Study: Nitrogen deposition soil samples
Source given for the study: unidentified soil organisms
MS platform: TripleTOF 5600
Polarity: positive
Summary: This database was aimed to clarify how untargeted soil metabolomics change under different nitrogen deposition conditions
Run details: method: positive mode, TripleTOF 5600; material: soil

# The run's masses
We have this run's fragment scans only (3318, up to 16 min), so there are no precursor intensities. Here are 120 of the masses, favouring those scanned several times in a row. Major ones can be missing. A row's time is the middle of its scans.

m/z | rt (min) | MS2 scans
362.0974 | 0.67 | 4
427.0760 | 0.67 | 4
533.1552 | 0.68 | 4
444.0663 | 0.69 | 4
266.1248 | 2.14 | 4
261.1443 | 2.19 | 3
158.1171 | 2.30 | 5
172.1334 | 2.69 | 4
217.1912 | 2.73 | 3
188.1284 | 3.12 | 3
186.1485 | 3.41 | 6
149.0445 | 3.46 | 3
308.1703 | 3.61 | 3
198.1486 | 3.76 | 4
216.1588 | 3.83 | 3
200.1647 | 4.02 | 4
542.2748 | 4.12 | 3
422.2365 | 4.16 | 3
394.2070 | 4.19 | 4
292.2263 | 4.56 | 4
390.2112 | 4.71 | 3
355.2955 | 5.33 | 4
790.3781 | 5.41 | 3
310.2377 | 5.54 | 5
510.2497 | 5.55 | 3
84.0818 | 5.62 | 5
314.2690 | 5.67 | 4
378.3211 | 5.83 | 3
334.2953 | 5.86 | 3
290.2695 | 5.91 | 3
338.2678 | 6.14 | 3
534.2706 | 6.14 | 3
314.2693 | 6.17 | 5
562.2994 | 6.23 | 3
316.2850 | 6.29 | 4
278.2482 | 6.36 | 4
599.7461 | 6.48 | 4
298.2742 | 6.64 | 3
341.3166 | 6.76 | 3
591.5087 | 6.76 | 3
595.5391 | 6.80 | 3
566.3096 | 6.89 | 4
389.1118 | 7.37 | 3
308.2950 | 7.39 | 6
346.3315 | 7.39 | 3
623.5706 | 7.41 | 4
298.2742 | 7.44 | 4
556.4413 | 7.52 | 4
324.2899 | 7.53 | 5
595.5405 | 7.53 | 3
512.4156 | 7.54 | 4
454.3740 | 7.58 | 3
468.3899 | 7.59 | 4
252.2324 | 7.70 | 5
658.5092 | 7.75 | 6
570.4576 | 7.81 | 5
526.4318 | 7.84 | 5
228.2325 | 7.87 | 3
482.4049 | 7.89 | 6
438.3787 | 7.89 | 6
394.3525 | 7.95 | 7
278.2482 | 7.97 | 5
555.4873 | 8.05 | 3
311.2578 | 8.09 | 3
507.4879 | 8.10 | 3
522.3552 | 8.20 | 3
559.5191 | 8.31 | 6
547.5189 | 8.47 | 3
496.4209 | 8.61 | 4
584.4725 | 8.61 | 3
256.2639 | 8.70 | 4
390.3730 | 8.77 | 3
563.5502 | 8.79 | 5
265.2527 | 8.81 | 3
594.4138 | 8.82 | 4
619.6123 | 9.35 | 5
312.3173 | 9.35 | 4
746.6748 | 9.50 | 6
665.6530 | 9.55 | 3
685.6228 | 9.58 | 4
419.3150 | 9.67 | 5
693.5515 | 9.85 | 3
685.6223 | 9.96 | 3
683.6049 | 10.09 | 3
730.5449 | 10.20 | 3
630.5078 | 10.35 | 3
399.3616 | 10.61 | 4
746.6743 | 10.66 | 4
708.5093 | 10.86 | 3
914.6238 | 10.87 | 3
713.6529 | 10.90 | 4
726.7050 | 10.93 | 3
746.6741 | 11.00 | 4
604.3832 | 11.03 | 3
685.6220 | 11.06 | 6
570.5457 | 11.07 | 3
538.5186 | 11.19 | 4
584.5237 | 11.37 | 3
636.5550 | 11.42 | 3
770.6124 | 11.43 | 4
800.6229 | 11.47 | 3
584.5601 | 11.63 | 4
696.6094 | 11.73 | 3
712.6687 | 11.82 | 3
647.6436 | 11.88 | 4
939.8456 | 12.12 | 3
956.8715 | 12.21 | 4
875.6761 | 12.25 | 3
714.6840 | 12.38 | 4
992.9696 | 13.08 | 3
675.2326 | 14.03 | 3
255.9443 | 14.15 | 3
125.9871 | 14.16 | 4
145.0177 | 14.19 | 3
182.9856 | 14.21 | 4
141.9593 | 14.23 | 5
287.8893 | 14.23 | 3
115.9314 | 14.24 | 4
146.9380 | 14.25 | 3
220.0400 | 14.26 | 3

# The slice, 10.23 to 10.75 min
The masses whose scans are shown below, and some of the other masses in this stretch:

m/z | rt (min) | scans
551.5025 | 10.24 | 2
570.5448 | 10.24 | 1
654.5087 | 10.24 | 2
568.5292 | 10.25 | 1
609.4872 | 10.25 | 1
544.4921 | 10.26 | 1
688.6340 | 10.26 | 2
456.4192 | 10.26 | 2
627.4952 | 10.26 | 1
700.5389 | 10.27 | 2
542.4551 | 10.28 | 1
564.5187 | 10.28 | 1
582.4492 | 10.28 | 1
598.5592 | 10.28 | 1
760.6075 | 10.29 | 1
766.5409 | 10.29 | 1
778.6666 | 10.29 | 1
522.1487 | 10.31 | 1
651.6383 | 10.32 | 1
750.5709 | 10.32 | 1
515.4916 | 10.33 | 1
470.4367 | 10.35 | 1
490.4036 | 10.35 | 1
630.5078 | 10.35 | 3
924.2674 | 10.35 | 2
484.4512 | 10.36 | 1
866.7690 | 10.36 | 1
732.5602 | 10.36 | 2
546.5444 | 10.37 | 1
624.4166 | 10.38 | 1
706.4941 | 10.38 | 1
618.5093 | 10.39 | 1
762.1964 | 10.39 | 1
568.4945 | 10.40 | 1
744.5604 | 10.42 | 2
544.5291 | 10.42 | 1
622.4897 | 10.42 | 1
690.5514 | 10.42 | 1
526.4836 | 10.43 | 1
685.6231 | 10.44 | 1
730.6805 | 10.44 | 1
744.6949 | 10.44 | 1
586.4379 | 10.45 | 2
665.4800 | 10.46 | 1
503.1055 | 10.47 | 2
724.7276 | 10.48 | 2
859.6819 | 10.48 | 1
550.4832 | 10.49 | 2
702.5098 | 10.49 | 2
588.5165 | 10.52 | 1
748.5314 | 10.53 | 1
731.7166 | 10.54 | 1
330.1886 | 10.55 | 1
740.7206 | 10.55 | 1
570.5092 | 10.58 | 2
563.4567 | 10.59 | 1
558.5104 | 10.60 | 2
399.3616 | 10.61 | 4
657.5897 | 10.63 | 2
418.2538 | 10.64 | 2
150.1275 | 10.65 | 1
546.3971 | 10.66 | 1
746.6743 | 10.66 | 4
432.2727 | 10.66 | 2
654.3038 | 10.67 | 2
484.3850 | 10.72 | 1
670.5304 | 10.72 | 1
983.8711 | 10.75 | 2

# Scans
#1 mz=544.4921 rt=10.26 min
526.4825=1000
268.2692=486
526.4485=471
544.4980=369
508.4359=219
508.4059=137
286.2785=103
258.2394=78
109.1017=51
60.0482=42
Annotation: Tentatively the lipid Cer 32:0;O4 (C32H65NO5, [M+H]+).

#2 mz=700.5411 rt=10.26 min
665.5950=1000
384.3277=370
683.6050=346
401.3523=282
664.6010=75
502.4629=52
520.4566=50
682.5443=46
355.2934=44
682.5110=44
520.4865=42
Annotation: Best ion formula, uncertain: C39H74NO9+. Much of the strong signal is not assigned to this ion.

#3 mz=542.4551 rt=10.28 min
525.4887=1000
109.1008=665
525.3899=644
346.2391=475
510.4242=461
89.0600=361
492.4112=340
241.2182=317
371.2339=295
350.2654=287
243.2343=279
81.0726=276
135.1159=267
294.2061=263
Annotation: Small ions: 89.0600 C4H9O2+.

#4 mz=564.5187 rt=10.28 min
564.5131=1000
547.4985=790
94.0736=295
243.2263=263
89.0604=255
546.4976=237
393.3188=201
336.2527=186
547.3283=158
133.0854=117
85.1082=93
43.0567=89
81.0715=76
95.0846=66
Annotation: Small ions: 89.0604 C4H9O2+, 81.0715 C6H9+.

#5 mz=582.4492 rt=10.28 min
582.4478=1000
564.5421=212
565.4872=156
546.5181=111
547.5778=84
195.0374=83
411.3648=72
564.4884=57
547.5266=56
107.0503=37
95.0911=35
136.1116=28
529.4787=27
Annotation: Appears at about the same time as scan 1, and the two masses fit one molecule, C32H65NO5, as [M+H]+ there and [M+K]+ here. The ion is then C32H65KNO5+.

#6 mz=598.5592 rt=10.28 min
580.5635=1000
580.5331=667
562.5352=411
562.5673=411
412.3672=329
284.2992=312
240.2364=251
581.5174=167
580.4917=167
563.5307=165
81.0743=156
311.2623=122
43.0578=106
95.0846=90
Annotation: Precursor loses 2 H2O to 562.5352.

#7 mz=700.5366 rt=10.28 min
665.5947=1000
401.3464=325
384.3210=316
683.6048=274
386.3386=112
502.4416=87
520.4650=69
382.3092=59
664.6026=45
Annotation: Best ion formula, uncertain: C39H74NO9+. Much of the strong signal is not assigned to this ion.

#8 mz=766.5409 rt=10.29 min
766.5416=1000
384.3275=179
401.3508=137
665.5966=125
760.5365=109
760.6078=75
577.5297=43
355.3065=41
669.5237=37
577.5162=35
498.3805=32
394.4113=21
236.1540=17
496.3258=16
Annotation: Likely the lipid HexCer 35:2;O4 (C41H77NO10, [M+Na]+). This ion alone may not settle the call.
Annotated peaks: 577.5297 C39H70NaO+; 669.5237 C37H74NaO8+ (C4H3NO2 lost); 766.5416 C41H77NNaO10+ (precursor)

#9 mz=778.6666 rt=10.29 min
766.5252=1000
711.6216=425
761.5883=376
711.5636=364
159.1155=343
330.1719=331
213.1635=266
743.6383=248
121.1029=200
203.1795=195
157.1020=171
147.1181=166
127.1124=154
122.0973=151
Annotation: Small ions: 157.1020 C12H13+, 122.0973 C8H12N+, 121.1029 C9H13+.

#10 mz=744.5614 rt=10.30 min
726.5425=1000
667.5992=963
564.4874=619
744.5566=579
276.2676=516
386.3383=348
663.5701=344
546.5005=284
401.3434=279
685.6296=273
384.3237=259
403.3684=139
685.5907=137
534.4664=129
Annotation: Best ion formula, uncertain: C41H78NO10+.

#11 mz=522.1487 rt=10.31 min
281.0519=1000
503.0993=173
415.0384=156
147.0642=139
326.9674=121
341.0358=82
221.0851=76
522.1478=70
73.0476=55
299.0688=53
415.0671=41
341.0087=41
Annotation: Reads as siloxane background ion.

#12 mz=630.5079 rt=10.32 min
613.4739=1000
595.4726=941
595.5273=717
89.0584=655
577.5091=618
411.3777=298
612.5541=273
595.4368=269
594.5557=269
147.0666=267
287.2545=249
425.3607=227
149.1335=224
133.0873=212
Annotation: Ion formula C39H68NO5+; adduct and structure open. Class: Glycerolipids. A better scan would help confirm this.
Annotated peaks: 147.0666 C6H11O4+; 149.1335 C11H17+; 425.3607 C26H49O4+; 595.4726 C39H63O4+ (H2O + NH3 lost)

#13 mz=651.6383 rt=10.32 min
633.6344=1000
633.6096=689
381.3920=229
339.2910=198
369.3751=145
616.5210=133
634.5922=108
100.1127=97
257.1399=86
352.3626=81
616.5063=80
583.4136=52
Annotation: C41H83N2O3+; most likely C41H82N2O3 as [M+H]+. No structure assigned. Class: Fatty Acyls. A better scan would help confirm this.
Annotated peaks: 100.1127 C6H14N+; 339.2910 C21H39O3+; 369.3751 C24H49O2+; 633.6344 C41H81N2O2+ (H2O lost)

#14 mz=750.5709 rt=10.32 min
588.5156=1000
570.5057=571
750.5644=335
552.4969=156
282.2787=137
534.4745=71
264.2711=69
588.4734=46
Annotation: Tentatively the lipid HexCer 34:0;O5 (C40H79NO11, [M+H]+).
Annotated peaks: 264.2711 C18H34N+; 282.2787 C18H36NO+; 534.4745 C30H64NO6+; 552.4969 C34H66NO4+; 570.5057 C34H68NO5+; 588.5156 C34H70NO6+

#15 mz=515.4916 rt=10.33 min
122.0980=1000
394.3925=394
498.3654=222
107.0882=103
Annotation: Ranked ion formulas (unconfirmed): C34H63N2O+ 0.31. Small ions: 122.0980 C8H12N+.

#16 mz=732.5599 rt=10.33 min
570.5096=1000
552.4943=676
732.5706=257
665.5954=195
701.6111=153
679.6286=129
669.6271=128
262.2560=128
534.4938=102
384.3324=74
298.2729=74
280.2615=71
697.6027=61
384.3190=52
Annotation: Tentatively the lipid HexCer 34:1;O4 (C40H77NO10, [M+H]+).
Annotated peaks: 262.2560 C18H32N+; 280.2615 C18H34NO+; 298.2729 C18H36NO2+; 534.4938 C34H64NO3+; 552.4943 C34H66NO4+; 570.5096 C34H68NO5+; 732.5706 C40H78NO10+ (precursor)

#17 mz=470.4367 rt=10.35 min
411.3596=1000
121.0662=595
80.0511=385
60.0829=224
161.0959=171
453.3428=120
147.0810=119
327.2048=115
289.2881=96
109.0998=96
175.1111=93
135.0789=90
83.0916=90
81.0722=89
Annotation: Ranked ion formulas (unconfirmed): C32H56NO+ 0.73. If right, neutral C32H55NO, [M+H]+. Assuming C32H56NO+: peaks explained: 411.3596 C29H47O+, 289.2881 C21H37+, 175.1111 C12H15O+, 161.0959 C11H13O+, 147.0810 C10H11O+, 121.0662 C8H9O+, 109.0998 C8H13+, 80.0511 C5H6N+.

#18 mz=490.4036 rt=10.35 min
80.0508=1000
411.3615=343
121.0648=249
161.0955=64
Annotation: Best ion formula, uncertain: C34H52NO+.
Annotated peaks: 80.0508 C5H6N+; 121.0648 C8H9O+; 161.0955 C11H13O+; 411.3615 C29H47O+ (C5H5N lost)

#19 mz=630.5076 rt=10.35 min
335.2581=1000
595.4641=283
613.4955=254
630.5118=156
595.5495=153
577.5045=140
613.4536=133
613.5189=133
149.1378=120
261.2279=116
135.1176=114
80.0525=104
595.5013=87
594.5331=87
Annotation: Best ion formula, uncertain: C39H68NO5+.
Annotated peaks: 135.1176 C10H15+; 335.2581 C21H35O3+; 630.5118 C39H68NO5+ (precursor)

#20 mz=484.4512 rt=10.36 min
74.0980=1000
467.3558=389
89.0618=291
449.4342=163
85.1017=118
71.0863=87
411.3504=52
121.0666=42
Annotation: Small ions: 85.1017 C6H13+, 74.0980 C4H12N+, 71.0863 C5H11+.

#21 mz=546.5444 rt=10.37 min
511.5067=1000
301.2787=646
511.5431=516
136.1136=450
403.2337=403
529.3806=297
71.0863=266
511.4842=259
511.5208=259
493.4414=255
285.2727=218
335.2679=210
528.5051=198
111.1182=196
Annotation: Precursor loses H2O + NH3 to 511.5067. Small ions: 136.1136 C9H14N+, 111.1182 C8H15+, 71.0863 C5H11+.

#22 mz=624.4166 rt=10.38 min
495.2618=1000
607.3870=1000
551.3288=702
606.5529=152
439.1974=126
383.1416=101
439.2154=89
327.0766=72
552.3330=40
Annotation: Best ion formula, uncertain: C38H59NO4P+.
Annotated peaks: 327.0766 C18H16O4P+; 383.1416 C22H24O4P+; 551.3288 C34H48O4P+ (C4H11N lost); 607.3870 C38H56O4P+ (NH3 lost)
Ranked candidates for C38H55O4P [M+NH4]+: CC(C)(C)c1ccc(OP(=O)(Oc2ccc(C(C)(C)C)cc2C(C)(C)C)Oc2ccc(C(C)(C)C)cc2C(C)(C)C)cc1 (in silico) (0.15); not listed (0.85)

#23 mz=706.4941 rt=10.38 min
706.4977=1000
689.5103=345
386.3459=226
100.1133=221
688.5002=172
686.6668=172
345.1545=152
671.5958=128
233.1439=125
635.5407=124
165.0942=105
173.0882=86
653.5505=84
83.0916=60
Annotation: Small ions: 100.1133 C6H14N+.

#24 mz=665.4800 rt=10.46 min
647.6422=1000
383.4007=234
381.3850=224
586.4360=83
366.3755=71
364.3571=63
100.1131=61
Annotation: Best ion formula, uncertain: C40H66NaO6+. This ion alone may not settle the call. Much of the strong signal is not assigned to this ion.

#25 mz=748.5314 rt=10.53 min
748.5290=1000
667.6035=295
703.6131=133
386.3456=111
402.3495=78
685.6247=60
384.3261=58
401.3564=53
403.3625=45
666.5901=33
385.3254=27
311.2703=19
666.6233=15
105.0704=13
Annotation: Ion formula C41H75NNaO9+; adduct and structure open. This ion alone may not settle the call.

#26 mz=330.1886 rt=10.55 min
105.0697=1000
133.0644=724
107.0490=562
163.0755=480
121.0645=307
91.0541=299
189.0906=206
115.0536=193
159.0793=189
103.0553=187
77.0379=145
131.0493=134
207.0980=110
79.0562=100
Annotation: Small ions: 103.0553 C8H7+.

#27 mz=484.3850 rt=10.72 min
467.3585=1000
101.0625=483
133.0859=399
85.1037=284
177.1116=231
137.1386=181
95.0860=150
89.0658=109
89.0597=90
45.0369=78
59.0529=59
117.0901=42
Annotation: Precursor loses NH3 to 467.3585. Small ions: 95.0860 C7H11+, 89.0597 C4H9O2+.

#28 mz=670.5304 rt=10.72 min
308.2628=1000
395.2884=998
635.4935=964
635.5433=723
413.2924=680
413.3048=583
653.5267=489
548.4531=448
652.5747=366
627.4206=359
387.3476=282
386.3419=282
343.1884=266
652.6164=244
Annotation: Best ion formula, uncertain: C37H72N3O7+. A better scan would help confirm this.

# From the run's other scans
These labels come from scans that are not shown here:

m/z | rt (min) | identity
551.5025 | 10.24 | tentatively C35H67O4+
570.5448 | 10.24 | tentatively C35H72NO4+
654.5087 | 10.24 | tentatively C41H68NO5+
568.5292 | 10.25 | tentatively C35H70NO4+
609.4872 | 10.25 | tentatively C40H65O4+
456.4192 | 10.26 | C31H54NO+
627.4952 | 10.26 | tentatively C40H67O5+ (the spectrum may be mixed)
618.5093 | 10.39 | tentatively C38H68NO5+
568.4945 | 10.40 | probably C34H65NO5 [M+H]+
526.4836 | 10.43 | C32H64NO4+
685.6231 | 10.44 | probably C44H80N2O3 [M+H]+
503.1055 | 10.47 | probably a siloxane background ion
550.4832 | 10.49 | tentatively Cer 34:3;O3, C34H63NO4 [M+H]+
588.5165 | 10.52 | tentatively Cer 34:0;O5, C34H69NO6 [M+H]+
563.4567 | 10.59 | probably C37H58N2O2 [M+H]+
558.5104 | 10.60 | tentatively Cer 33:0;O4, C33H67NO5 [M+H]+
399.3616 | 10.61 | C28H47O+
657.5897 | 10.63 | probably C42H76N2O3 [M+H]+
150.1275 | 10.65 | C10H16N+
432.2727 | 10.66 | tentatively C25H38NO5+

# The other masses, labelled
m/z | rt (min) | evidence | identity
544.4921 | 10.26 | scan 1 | tentatively Cer 32:0;O4, C32H65NO5 [M+H]+
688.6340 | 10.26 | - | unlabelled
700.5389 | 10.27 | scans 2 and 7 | tentatively C39H74NO9+ (the spectrum may be mixed)
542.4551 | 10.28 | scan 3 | unlabelled
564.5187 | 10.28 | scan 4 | unlabelled
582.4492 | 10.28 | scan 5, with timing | probably [M+K]+ of the molecule that gives 544.4921 (tentatively Cer 32:0;O4)
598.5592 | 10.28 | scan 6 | unlabelled
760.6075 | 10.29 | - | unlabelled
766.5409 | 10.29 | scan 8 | likely HexCer 35:2;O4, C41H77NO10 [M+Na]+
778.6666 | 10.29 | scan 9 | unlabelled
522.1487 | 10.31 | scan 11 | probably a siloxane background ion
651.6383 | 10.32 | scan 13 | probably C41H82N2O3 [M+H]+
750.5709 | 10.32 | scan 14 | tentatively HexCer 34:0;O5, C40H79NO11 [M+H]+
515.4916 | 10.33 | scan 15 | unlabelled
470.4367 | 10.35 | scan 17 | unlabelled
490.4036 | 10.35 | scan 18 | tentatively C34H52NO+
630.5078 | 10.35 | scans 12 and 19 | probably C39H68NO5+
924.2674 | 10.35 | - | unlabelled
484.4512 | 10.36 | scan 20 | unlabelled
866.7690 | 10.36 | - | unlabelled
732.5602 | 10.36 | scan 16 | tentatively HexCer 34:1;O4, C40H77NO10 [M+H]+
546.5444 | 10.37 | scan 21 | unlabelled
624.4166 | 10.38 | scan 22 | tentatively C38H59NO4P+
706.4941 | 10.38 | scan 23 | unlabelled
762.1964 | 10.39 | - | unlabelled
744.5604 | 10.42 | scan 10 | tentatively C41H78NO10+
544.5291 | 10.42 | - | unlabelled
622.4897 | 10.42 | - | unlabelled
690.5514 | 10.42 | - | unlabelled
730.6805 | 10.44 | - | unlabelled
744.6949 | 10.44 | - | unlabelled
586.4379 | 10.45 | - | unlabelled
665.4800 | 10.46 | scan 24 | tentatively C40H66NaO6+ (the spectrum may be mixed)
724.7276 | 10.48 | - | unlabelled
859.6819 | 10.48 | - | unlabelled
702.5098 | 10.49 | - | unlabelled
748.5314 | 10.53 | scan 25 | probably C41H75NNaO9+
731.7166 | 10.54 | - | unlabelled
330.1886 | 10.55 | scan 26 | unlabelled
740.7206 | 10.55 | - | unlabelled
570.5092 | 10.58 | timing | probably [M+H-H2O]+ of the molecule that gives 588.5165 (tentatively Cer 34:0;O5)
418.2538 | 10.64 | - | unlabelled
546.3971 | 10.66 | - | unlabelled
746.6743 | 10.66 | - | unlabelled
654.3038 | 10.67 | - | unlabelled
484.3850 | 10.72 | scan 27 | unlabelled
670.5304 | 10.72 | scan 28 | tentatively C37H72N3O7+
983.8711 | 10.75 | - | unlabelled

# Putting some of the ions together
- At 10.26 min, 2 masses probably come from one molecule, tentatively Cer 32:0;O4 (C32H65NO5): 544.4921 [M+H]+ and 582.4492 [M+K]+.
- At 10.52 min, 2 masses probably come from one molecule, tentatively Cer 34:0;O5 (C34H69NO6): 588.5165 [M+H]+ and 570.5092 [M+H-H2O]+.